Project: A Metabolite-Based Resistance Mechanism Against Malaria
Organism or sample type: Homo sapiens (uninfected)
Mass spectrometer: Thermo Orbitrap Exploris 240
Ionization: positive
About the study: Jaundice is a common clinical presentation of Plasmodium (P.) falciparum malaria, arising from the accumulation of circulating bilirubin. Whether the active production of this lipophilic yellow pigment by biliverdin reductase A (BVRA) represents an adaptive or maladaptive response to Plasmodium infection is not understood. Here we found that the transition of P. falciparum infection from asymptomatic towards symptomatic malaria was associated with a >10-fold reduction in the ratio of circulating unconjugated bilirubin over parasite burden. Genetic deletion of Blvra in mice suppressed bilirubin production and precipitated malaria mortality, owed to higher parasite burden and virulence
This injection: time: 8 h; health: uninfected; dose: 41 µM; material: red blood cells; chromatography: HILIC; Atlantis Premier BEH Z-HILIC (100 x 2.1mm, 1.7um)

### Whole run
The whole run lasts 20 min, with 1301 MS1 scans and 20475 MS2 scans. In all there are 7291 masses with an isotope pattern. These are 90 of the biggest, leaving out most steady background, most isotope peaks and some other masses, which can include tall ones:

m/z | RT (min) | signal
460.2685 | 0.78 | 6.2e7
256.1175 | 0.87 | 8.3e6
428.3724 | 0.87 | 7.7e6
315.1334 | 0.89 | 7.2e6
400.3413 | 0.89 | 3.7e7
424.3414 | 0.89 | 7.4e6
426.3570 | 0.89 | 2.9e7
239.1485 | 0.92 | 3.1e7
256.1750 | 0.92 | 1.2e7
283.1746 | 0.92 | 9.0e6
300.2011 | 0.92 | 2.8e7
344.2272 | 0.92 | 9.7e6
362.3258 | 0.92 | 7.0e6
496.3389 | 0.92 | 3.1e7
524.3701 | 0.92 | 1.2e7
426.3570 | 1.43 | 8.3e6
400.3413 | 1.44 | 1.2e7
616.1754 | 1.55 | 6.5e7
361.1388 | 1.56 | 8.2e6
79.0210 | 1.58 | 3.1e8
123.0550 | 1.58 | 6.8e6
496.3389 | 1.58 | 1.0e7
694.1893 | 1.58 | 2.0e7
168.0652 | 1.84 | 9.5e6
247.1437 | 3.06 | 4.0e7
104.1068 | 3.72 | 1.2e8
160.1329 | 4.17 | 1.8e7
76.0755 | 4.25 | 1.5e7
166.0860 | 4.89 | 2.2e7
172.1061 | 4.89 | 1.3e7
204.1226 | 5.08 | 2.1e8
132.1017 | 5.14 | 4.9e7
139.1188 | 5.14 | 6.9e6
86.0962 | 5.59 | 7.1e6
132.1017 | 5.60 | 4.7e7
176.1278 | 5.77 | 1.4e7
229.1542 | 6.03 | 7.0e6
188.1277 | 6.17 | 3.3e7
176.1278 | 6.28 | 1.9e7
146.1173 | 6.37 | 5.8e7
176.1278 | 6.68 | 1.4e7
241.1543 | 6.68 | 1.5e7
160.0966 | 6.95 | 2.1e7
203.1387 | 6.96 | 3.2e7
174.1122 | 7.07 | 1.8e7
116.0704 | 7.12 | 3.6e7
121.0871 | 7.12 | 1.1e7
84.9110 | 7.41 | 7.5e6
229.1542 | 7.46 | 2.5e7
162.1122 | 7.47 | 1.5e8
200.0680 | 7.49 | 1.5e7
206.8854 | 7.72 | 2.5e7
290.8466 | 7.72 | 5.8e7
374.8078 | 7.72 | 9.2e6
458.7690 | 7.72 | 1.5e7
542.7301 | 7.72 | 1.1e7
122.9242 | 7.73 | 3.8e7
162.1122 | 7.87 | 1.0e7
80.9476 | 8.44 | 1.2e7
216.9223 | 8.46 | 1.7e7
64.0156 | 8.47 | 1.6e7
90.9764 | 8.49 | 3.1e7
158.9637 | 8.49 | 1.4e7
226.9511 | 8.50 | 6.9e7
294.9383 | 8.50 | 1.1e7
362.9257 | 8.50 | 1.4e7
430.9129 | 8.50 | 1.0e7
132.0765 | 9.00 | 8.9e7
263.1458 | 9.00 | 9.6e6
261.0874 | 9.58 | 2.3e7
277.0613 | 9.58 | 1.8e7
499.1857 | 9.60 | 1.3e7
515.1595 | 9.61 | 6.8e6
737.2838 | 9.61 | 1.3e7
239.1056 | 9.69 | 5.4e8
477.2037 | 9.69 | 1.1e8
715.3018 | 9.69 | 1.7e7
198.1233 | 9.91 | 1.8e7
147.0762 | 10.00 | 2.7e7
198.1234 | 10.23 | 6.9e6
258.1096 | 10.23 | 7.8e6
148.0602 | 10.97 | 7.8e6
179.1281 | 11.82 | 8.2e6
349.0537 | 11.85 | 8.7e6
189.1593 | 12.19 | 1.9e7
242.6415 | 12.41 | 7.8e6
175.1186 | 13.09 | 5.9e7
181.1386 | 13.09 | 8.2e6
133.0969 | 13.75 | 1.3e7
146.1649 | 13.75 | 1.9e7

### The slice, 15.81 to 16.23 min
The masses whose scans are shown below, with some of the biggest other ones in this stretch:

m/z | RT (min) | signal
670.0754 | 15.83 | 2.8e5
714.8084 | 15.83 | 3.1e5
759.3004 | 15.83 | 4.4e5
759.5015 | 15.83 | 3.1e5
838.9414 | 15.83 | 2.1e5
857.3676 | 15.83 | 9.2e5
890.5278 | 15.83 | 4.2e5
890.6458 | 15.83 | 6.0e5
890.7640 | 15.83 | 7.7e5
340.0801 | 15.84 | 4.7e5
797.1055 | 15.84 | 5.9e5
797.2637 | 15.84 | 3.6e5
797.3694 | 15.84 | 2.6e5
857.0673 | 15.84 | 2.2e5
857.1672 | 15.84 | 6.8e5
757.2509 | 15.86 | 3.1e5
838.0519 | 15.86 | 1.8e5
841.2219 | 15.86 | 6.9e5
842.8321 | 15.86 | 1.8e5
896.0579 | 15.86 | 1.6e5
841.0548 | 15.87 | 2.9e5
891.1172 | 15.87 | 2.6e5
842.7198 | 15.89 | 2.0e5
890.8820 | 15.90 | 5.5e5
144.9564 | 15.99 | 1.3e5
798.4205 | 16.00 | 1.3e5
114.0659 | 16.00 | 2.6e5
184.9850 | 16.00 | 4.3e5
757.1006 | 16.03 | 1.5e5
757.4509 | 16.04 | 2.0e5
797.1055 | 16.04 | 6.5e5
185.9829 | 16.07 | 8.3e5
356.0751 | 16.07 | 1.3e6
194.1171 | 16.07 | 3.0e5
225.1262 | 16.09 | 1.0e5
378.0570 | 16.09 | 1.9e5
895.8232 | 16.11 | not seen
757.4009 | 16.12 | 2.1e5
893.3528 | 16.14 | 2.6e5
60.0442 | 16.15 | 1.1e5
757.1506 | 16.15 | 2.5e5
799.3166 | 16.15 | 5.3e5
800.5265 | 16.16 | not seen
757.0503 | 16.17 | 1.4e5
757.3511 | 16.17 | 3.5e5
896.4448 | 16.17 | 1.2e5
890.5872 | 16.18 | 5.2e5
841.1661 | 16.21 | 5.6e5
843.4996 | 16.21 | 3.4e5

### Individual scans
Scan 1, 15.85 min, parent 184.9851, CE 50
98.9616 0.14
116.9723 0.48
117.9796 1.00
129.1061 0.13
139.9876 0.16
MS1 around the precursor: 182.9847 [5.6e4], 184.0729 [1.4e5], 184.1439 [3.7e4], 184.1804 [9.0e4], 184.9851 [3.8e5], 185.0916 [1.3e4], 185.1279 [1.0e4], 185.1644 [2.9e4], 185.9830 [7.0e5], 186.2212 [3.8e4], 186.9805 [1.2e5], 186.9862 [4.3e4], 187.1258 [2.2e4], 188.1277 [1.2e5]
Likely inorganic or metal-containing ion. Estimated probability 0.65.

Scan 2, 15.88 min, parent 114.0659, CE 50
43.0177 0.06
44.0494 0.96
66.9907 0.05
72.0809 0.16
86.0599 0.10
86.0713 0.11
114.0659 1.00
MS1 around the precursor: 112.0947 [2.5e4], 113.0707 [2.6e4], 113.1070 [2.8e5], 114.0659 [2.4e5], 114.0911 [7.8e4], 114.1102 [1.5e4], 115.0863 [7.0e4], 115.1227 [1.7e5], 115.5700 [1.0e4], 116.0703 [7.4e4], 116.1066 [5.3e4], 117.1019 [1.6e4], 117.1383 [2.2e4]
Likely Creatinine, CN1CC(=O)NC1=N (C4H7N3O, [M+H]+). Estimated probability 0.87. Likely class: Carboxylic acids and derivatives.
Assigned peaks: 114.0659 = C4H8N3O+ (precursor) | 86.0713 = C3H8N3+ loss of CO | 44.0494 = C2H6N+ loss of C2H2N2O | 43.0177 = C2H3O+ loss of C2H5N3
Possible structures for C4H7N3O [M+H]+ (probability): Creatinine, CN1CC(=O)NC1=N: 0.87 | none of these: 0.13

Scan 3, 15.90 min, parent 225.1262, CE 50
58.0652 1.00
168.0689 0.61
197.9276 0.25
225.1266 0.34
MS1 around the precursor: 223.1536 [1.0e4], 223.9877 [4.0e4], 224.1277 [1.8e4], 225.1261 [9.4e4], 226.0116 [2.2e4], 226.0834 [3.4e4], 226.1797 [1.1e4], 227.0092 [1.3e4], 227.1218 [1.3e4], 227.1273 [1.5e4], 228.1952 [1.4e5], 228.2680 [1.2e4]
Ion C8H21N2O3S+, likely [M+H]+ of C8H20N2O3S; structure open. Estimated probability 0.79.
Assigned peaks: 225.1266 = C8H21N2O3S+ (precursor) | 168.0689 = C5H14NO3S+ loss of C3H7N | 58.0652 = C3H8N+

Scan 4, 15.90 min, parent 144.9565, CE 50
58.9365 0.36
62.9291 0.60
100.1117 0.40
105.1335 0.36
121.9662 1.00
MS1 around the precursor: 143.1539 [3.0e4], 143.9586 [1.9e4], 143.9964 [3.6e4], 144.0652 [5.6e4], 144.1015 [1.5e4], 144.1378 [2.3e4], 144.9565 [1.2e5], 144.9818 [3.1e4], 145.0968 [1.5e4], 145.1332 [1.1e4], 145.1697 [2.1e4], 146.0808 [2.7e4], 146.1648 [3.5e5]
Likely inorganic or metal-containing ion. Estimated probability 0.65.

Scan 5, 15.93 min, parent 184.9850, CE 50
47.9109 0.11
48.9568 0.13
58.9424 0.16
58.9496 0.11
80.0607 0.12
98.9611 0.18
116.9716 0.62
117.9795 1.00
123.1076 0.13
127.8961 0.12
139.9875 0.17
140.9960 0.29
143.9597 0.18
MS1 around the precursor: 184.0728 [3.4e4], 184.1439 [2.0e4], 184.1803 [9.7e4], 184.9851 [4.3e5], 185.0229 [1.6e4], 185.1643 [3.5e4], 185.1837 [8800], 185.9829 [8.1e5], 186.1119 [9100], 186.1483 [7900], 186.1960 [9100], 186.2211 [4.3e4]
Likely inorganic or metal-containing ion. Estimated probability 0.80.

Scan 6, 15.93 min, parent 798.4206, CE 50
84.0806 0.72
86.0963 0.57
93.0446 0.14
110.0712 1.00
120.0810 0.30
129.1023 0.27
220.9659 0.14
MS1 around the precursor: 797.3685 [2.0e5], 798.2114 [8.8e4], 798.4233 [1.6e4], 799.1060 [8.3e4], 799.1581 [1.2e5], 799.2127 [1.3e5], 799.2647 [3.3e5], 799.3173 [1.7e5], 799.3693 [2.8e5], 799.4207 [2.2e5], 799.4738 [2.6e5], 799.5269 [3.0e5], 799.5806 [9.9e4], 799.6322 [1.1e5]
No confident formula. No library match. The spectrum may be mixed.

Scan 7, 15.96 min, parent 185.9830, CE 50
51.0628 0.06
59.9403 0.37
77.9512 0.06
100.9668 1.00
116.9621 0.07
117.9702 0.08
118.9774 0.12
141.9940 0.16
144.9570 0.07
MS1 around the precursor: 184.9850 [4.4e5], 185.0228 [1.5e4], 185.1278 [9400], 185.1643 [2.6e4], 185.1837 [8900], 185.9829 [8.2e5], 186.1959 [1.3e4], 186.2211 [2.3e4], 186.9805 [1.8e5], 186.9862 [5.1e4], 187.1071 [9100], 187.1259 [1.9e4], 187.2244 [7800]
Likely inorganic or metal-containing ion. Estimated probability 0.80.

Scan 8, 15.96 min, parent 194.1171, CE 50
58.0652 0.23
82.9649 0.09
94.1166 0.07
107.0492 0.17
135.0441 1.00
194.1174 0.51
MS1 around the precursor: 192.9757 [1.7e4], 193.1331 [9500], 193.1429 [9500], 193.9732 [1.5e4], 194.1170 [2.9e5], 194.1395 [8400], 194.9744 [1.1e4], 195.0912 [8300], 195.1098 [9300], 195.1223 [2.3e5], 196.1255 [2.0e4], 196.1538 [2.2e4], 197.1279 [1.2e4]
Precursor loses C3H9N to 135.0441. No confident formula. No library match.

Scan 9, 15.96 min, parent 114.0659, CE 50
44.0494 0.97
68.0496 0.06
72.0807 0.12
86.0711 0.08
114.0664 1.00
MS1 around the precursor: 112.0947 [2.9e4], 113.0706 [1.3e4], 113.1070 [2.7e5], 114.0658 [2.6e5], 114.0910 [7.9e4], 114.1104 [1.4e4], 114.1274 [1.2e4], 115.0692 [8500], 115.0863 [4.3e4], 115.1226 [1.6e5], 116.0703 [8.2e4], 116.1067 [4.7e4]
Likely Creatinine, CN1CC(=O)NC1=N (C4H7N3O, [M+H]+). Estimated probability 0.86.
Assigned peaks: 114.0664 = C4H8N3O+ (precursor) | 86.0711 = C3H8N3+ loss of CO | 44.0494 = C2H6N+ loss of C2H2N2O
Possible structures for C4H7N3O [M+H]+ (probability): Creatinine, CN1CC(=O)NC1=N: 0.86 | none of these: 0.14

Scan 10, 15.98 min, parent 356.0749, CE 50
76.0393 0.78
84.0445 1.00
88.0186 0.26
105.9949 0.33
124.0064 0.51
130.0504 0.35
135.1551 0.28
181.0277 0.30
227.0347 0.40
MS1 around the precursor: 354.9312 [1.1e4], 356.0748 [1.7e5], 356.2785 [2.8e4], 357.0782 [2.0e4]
Likely Glutathionesulfonic acid, NC(CCC(=O)NC(CS(=O)(=O)O)C(=O)NCC(=O)O)C(=O)O or a close isomer (C10H17N3O9S, [M+H]+). Estimated probability 0.74.
Assigned peaks: 227.0347 = C8H9N3O3S+• | 181.0277 = C4H9N2O4S+ | 130.0504 = C5H8NO3+ | 124.0064 = C2H6NO3S+ | 105.9949 = C2H4NO2S+ | 84.0445 = C4H6NO+ | 76.0393 = C2H6NO2+

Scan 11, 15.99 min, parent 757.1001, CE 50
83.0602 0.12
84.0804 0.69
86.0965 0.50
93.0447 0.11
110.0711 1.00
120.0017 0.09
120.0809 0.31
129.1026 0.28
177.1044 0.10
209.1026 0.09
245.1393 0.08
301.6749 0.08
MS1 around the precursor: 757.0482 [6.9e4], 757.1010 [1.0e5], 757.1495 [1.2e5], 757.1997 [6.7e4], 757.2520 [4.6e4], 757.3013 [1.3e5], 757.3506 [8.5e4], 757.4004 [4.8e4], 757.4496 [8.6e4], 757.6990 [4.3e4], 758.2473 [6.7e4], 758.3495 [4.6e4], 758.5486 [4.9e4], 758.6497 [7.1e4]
No confident formula. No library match. The spectrum may be mixed.

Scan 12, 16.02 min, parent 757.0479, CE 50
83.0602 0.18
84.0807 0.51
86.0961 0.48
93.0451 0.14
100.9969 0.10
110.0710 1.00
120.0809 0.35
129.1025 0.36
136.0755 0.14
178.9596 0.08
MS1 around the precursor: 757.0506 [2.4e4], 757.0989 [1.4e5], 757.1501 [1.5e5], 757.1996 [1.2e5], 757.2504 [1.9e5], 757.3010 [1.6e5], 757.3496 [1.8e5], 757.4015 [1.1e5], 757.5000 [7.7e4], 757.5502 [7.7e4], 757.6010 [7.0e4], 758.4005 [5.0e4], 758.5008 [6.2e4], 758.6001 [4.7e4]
No confident formula. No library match. The spectrum may be mixed.

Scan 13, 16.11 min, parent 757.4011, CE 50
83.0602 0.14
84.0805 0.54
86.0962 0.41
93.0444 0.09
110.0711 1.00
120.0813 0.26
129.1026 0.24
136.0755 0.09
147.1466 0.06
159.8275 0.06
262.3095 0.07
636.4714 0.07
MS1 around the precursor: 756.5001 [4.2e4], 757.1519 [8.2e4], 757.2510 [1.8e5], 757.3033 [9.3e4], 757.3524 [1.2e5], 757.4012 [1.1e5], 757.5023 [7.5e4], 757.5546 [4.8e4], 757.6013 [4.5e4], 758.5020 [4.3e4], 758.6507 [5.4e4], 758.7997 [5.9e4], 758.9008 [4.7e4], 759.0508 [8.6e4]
No confident formula. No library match. The spectrum may be mixed.

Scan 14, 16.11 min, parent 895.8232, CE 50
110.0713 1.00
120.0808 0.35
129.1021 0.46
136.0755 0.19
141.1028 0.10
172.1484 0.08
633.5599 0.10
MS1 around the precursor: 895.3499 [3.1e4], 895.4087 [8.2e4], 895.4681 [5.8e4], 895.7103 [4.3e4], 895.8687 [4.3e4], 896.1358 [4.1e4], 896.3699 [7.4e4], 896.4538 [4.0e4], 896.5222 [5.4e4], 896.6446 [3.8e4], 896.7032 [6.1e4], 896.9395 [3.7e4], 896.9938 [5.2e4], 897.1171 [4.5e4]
No confident formula. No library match.

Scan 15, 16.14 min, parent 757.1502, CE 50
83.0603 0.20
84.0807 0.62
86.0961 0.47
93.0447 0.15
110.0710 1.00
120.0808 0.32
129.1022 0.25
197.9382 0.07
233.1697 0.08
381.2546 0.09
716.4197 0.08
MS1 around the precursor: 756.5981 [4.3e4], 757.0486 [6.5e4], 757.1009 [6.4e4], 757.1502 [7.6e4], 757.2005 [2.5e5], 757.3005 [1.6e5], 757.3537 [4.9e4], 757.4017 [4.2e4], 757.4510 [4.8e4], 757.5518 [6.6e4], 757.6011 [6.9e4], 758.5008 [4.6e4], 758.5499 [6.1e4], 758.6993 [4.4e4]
No confident formula. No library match. The spectrum may be mixed.

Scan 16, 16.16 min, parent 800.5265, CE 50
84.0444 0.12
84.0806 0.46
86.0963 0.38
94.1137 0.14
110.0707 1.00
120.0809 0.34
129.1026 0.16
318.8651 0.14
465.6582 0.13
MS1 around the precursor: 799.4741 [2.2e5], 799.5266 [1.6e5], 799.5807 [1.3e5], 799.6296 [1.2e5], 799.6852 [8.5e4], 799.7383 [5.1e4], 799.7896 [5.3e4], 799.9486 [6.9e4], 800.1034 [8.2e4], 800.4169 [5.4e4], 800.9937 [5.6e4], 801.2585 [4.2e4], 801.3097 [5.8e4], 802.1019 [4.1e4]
No confident formula. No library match.

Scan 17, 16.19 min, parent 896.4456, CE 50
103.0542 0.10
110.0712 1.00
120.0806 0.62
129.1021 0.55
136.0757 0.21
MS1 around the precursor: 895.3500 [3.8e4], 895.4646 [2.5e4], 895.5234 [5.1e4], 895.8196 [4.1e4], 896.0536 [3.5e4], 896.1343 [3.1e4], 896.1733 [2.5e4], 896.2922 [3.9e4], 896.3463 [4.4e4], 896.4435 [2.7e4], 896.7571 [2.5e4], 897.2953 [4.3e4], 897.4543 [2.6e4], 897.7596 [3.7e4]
No confident formula. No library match. The spectrum may be mixed.

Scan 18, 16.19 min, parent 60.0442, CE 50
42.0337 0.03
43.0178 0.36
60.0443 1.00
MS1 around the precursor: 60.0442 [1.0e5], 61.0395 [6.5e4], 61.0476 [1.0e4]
Ion formula C2H6NO+; adduct and structure open. Estimated probability 1.00.
Assigned peaks: 60.0443 = C2H6NO+ (precursor) | 43.0178 = C2H3O+ loss of NH3 | 42.0337 = C2H4N+ loss of H2O

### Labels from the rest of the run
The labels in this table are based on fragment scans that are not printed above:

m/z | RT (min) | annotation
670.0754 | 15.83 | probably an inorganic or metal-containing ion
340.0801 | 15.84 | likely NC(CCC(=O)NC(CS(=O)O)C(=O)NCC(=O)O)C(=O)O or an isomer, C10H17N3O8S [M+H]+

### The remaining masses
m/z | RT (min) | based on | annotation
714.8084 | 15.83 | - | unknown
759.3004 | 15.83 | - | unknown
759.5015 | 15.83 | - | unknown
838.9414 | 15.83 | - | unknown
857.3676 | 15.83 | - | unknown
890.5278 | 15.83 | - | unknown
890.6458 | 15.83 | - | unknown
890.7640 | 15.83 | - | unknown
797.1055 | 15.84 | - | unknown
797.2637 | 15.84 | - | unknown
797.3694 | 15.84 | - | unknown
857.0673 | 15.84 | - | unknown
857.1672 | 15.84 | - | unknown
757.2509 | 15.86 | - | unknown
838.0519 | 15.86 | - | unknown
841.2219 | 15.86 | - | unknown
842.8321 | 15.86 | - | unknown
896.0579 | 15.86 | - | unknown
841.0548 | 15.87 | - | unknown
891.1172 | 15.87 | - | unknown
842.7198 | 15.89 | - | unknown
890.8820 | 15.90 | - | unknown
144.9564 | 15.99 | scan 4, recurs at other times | probably an inorganic or metal-containing ion (perhaps background, or a peak's tail)
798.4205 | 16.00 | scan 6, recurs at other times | unknown (perhaps background, or a peak's tail)
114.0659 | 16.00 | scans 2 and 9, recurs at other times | likely Creatinine, C4H7N3O [M+H]+ (perhaps background, or a peak's tail)
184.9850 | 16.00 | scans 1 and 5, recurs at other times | probably an inorganic or metal-containing ion (perhaps background, or a peak's tail)
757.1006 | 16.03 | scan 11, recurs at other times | unknown (perhaps background, or a peak's tail)
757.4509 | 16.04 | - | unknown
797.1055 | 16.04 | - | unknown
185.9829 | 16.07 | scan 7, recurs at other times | probably an inorganic or metal-containing ion (perhaps background, or a peak's tail)
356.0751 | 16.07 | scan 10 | likely Glutathionesulfonic acid or an isomer, C10H17N3O9S [M+H]+
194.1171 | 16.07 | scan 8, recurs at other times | unknown (perhaps background, or a peak's tail)
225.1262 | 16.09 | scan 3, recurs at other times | probably C8H20N2O3S [M+H]+ (perhaps background, or a peak's tail)
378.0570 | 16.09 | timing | probably [M+Na]+ of the molecule that gives 356.0751 (likely Glutathionesulfonic acid or an isomer)
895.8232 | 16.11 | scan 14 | unknown
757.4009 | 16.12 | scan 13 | unknown
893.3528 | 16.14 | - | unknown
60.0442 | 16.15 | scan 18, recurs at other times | C2H6NO+ (perhaps background, or a peak's tail)
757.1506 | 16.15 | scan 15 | unknown
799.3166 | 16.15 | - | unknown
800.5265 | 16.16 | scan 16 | unknown
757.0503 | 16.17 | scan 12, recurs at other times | unknown (perhaps background, or a peak's tail)
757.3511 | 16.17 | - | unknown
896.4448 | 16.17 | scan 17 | unknown
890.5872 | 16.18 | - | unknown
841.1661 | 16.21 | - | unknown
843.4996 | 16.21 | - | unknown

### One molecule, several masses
- At 16.07 min, 2 masses probably come from one molecule, likely Glutathionesulfonic acid or an isomer (C10H17N3O9S): 356.0751 [M+H]+ and 378.0570 [M+Na]+.